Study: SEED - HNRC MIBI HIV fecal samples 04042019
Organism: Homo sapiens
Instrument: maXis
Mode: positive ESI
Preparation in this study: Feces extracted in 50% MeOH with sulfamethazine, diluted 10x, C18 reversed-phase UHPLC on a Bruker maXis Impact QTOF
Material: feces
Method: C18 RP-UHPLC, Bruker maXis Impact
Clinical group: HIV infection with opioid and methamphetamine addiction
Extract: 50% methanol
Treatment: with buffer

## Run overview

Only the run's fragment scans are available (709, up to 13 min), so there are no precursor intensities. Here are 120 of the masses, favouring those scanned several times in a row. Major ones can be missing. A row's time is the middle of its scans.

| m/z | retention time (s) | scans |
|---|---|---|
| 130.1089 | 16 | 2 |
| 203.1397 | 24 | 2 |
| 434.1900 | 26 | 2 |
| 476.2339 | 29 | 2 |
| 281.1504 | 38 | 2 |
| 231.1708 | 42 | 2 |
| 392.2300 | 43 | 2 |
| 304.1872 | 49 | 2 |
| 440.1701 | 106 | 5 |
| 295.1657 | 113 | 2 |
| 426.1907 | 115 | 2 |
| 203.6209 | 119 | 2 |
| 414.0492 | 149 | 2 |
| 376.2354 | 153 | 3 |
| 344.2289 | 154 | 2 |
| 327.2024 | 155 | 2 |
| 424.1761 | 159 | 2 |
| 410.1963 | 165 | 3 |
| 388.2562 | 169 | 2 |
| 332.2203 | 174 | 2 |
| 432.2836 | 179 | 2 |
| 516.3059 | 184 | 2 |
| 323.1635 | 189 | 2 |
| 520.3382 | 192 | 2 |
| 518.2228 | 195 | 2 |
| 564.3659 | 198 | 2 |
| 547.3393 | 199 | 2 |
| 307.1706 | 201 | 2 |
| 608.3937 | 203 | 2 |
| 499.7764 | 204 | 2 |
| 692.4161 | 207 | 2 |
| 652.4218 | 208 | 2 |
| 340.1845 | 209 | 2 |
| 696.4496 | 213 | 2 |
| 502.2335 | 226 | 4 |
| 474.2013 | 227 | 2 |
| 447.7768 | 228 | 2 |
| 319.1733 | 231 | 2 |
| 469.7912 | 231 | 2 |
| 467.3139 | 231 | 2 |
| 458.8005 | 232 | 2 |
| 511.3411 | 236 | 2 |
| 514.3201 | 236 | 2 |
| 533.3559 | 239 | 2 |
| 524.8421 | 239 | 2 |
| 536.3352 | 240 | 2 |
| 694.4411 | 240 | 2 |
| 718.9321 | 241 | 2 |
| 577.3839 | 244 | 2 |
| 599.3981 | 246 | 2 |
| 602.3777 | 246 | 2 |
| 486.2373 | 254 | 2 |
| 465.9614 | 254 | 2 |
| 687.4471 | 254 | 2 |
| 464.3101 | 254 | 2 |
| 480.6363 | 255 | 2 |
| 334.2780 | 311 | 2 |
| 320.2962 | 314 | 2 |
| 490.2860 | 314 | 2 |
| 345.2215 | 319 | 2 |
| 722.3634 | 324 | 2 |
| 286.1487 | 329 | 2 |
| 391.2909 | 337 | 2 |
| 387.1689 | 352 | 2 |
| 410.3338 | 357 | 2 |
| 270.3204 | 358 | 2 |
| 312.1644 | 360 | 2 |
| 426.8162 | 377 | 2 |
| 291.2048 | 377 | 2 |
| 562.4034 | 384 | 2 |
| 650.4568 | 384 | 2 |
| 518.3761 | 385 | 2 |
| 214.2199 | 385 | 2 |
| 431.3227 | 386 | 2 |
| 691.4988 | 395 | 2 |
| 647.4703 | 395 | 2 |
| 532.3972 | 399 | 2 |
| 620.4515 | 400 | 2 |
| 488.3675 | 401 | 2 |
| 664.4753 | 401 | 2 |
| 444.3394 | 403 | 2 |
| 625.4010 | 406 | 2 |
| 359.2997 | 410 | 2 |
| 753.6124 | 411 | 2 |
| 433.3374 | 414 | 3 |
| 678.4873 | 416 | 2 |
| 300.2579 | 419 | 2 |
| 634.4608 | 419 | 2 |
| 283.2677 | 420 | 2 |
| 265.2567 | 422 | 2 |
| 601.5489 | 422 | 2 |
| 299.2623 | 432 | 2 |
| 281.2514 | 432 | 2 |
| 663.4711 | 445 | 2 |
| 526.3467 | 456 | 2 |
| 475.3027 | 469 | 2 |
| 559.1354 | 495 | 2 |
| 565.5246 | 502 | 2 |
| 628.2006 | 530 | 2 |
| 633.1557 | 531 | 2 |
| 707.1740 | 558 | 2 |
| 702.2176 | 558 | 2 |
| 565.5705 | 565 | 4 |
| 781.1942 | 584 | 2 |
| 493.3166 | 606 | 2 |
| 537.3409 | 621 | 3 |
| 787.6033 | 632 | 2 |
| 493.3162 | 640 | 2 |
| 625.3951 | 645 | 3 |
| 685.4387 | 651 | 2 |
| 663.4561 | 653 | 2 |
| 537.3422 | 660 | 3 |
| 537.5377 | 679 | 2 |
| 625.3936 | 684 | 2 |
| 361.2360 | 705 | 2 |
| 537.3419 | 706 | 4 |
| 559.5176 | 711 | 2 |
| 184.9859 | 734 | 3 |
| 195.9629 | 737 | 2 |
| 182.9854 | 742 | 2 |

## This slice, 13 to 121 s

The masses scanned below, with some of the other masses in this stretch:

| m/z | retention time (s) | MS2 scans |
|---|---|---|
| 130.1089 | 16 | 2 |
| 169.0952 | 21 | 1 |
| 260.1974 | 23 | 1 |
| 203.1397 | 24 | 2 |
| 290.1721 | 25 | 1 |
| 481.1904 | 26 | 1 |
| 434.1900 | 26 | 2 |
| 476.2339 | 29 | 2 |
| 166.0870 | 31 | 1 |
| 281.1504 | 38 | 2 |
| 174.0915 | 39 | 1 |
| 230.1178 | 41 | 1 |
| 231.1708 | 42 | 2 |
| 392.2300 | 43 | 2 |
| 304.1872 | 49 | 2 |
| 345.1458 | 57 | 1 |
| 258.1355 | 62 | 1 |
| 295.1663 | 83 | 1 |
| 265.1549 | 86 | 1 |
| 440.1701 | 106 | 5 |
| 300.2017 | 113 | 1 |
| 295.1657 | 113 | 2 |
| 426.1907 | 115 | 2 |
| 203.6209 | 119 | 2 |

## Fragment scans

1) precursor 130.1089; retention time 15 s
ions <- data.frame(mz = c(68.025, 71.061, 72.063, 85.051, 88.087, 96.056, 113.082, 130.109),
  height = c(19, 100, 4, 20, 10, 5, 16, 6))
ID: Likely formula C4H11N5 ([M+H]+, ion C4H12N5+). Class: Organonitrogen compounds.

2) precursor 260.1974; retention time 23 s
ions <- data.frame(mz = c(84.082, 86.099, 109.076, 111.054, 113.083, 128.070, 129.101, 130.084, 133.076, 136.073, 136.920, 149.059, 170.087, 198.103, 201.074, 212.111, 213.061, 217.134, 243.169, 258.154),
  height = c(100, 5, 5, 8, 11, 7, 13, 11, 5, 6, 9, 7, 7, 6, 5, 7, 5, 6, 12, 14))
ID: Likely formula C12H25N3O3 ([M+H]+, ion C12H26N3O3+). Class: Carboxylic acids and derivatives.
Ranked candidates for C12H25N3O3 [M+H]+:
- H-Lys-Leu-OH, CC(C)CC(NC(=O)C(N)CCCCN)C(=O)O 0.13
- not listed 0.87

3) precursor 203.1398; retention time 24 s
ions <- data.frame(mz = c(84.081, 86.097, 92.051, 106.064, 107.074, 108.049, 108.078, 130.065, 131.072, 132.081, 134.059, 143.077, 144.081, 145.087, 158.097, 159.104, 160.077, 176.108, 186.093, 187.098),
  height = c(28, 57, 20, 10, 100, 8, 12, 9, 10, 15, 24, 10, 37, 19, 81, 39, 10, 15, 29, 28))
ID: The ion is C9H19N2O3+. This scan alone may not settle the call. Some main peaks are unassigned, so the spectrum may be mixed.

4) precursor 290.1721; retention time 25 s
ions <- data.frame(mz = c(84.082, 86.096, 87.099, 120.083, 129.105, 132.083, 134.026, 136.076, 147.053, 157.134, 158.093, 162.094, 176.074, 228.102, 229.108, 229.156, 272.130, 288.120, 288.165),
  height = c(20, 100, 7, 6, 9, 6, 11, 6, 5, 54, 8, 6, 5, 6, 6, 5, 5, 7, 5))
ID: Ion formula probably C12H24N3O5+. The call may need more than this one scan.

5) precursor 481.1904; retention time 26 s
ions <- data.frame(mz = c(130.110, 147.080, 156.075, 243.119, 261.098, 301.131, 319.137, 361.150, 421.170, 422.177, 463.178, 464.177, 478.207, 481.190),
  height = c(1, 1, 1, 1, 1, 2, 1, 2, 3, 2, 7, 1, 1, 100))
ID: Likely formula C18H34O13 ([M+Na]+, ion C18H34NaO13+).

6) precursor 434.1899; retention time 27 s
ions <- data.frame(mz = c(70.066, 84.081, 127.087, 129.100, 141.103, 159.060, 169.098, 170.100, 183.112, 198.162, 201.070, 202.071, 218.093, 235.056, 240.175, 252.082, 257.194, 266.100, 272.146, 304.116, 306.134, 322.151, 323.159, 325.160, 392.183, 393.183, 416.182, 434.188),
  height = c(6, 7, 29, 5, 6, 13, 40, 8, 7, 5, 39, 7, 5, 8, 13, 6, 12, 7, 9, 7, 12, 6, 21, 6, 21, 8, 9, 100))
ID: Likely formula C17H31N5O4S2 ([M+H]+, ion C17H32N5O4S2+). This scan alone may not settle the call.

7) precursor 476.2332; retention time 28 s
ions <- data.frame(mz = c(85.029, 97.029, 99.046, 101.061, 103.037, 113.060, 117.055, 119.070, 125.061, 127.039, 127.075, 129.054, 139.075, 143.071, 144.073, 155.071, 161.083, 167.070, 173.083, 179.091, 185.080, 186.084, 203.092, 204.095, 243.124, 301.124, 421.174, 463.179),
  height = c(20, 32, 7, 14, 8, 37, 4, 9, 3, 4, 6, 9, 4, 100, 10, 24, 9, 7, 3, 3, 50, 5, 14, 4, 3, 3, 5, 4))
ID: Comes out with scan 5, and together they fit one molecule, C18H34O13, as [M+Na]+ there and [M+NH4]+ here. So this ion is probably C18H38NO13+.

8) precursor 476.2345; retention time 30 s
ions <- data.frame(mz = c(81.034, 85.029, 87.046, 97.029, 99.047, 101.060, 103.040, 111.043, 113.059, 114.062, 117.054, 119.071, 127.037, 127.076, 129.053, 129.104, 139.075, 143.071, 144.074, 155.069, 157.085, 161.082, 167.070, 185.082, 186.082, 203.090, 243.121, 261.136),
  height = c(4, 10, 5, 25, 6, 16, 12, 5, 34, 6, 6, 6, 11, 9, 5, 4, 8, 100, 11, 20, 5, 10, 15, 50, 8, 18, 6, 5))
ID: Appears at about the same time as scan 5, and together they fit one molecule, C18H34O13, as [M+Na]+ there and [M+NH4]+ here. That would make the ion C18H38NO13+.

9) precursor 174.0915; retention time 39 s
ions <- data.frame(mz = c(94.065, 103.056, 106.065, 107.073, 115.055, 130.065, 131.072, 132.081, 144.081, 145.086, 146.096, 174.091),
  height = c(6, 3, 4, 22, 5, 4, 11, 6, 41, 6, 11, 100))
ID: Fragment formulas: 146.096 C10H12N+, 144.081 C10H10N+. The ion is C11H12NO+.
Ranked candidates:
- C[n+]1cccc(Cc2ccco2)c1 as [M]+ (in silico) 0.06
- 5-(furan-2-ylmethyl)-2-methylpyridine, Cc1ccc(Cc2ccco2)cn1 as [M+H]+ 0.04
- not listed 0.90

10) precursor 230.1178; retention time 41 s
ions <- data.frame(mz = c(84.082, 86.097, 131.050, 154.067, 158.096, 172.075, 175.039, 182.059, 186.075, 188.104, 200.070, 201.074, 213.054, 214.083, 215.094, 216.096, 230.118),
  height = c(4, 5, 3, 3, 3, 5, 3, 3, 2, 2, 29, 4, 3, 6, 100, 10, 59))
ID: Likely formula C14H15NO2 ([M+H]+, ion C14H16NO2+).

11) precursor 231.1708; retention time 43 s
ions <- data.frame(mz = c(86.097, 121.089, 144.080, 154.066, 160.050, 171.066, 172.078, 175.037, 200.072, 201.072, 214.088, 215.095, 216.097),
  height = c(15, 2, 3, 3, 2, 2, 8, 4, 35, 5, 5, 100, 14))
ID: The ion is C11H23N2O3+. This scan alone may not settle the call. Some main peaks are unassigned, so the spectrum may be mixed.

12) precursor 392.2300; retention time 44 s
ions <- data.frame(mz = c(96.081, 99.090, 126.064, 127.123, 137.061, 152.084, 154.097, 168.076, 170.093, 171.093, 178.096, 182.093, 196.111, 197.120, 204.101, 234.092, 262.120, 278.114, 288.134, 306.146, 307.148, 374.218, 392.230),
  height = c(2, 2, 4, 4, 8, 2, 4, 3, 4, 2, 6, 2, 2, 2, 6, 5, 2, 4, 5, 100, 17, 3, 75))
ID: No confident match or formula.

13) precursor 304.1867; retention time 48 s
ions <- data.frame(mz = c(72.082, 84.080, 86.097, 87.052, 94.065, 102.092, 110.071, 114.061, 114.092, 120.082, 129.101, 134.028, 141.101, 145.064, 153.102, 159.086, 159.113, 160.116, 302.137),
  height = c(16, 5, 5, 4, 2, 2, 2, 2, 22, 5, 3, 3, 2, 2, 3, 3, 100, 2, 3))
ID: Likely formula C13H25N3O5 ([M+H]+, ion C13H26N3O5+).
Ranked candidates for C13H25N3O5 [M+H]+:
- Ser-Val-Val, CC(C)C(NC(=O)C(NC(=O)C(N)CO)C(C)C)C(=O)O 0.38
- not listed 0.62

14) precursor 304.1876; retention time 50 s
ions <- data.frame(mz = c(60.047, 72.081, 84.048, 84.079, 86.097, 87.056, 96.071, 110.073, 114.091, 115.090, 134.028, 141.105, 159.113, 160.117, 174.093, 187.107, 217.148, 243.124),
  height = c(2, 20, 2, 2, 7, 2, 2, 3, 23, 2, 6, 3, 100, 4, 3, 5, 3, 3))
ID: Tentatively Ser-Val-Val, CC(C)C(NC(=O)C(NC(=O)C(N)CO)C(C)C)C(=O)O or a related isomer (C13H25N3O5, [M+H]+).

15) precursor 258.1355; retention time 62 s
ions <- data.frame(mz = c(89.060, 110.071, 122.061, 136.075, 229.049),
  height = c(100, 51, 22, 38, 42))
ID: Fragments with one fitting formula: 122.061 C7H8NO+, 89.060 C4H9O2+.

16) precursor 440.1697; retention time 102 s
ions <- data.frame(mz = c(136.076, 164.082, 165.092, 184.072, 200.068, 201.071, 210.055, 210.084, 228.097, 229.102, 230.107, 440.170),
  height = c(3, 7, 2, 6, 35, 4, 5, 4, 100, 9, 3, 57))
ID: Ranked ion formulas (unconfirmed): C24H26NO7+ 0.68.

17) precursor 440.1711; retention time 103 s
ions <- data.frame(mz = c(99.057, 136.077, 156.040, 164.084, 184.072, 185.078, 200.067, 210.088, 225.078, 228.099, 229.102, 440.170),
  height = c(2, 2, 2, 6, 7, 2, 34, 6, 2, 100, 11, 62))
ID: Ranked ion formulas (unconfirmed): C16H30N3O9S+ 0.12.

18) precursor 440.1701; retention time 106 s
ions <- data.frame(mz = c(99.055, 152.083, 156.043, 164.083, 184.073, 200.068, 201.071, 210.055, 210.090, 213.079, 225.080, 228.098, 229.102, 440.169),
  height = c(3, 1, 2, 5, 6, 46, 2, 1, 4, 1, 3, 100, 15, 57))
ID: Ranked ion formulas (unconfirmed): C24H26NO7+ 0.53; C16H30N3O9S+ 0.14.

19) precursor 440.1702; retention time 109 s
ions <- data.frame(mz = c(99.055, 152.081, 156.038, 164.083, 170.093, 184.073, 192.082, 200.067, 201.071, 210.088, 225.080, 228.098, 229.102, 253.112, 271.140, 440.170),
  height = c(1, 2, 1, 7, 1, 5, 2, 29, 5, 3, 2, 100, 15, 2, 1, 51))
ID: Ranked ion formulas (unconfirmed): C16H30N3O9S+ 0.11.

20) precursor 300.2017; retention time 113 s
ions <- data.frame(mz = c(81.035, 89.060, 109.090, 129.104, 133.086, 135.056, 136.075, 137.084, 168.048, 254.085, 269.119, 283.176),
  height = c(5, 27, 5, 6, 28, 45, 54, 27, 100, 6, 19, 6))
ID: The ion is C12H30NO7+. This scan alone may not settle the call. Some main peaks are unassigned, so the spectrum may be mixed.

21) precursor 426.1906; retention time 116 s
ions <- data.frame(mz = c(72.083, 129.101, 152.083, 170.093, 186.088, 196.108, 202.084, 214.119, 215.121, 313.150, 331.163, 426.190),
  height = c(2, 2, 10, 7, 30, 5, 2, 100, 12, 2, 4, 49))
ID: Ranked ion formulas (unconfirmed): C17H33NO9P+ 0.10.

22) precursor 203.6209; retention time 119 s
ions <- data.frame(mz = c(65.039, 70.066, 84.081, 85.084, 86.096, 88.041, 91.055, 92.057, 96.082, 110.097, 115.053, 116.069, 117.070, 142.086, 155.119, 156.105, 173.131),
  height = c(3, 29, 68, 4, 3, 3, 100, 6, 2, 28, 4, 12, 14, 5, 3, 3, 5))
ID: Unassigned.

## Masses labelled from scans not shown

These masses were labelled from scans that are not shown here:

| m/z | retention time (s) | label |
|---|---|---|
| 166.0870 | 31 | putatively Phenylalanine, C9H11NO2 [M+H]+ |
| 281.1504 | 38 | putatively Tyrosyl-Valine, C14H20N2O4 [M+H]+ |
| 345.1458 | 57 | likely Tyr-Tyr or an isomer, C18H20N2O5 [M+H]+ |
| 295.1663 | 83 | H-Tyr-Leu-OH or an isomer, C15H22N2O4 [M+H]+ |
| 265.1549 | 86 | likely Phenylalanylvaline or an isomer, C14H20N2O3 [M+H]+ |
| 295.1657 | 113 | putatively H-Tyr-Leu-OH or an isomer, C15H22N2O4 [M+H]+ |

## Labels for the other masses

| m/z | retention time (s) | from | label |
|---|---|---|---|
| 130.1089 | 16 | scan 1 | probably C4H11N5 [M+H]+ |
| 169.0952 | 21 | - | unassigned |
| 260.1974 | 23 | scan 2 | probably C12H25N3O3 [M+H]+ |
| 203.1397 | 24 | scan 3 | probably C9H19N2O3+ (the spectrum may be mixed) |
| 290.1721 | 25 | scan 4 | tentatively C12H24N3O5+ |
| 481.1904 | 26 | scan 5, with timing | probably [M+Na]+ of the molecule that gives 476.2339 (C18H34O13) |
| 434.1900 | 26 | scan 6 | probably C17H31N5O4S2 [M+H]+ |
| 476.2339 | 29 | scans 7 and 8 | probably C18H34O13 [M+NH4]+ |
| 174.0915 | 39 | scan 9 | C11H12NO+ |
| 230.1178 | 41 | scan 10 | probably C14H15NO2 [M+H]+ |
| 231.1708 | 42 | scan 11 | probably C11H23N2O3+ (the spectrum may be mixed) |
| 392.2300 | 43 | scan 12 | unassigned |
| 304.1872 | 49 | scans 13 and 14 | tentatively Ser-Val-Val or an isomer, C13H25N3O5 [M+H]+ |
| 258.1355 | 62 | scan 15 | unassigned |
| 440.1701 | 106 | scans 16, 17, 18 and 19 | unassigned |
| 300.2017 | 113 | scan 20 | probably C12H30NO7+ (the spectrum may be mixed) |
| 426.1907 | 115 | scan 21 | unassigned |
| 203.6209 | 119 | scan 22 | unassigned |

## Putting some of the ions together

- At 29 s, 2 masses probably come from one molecule, C18H34O13: 476.2339 [M+NH4]+ and 481.1904 [M+Na]+.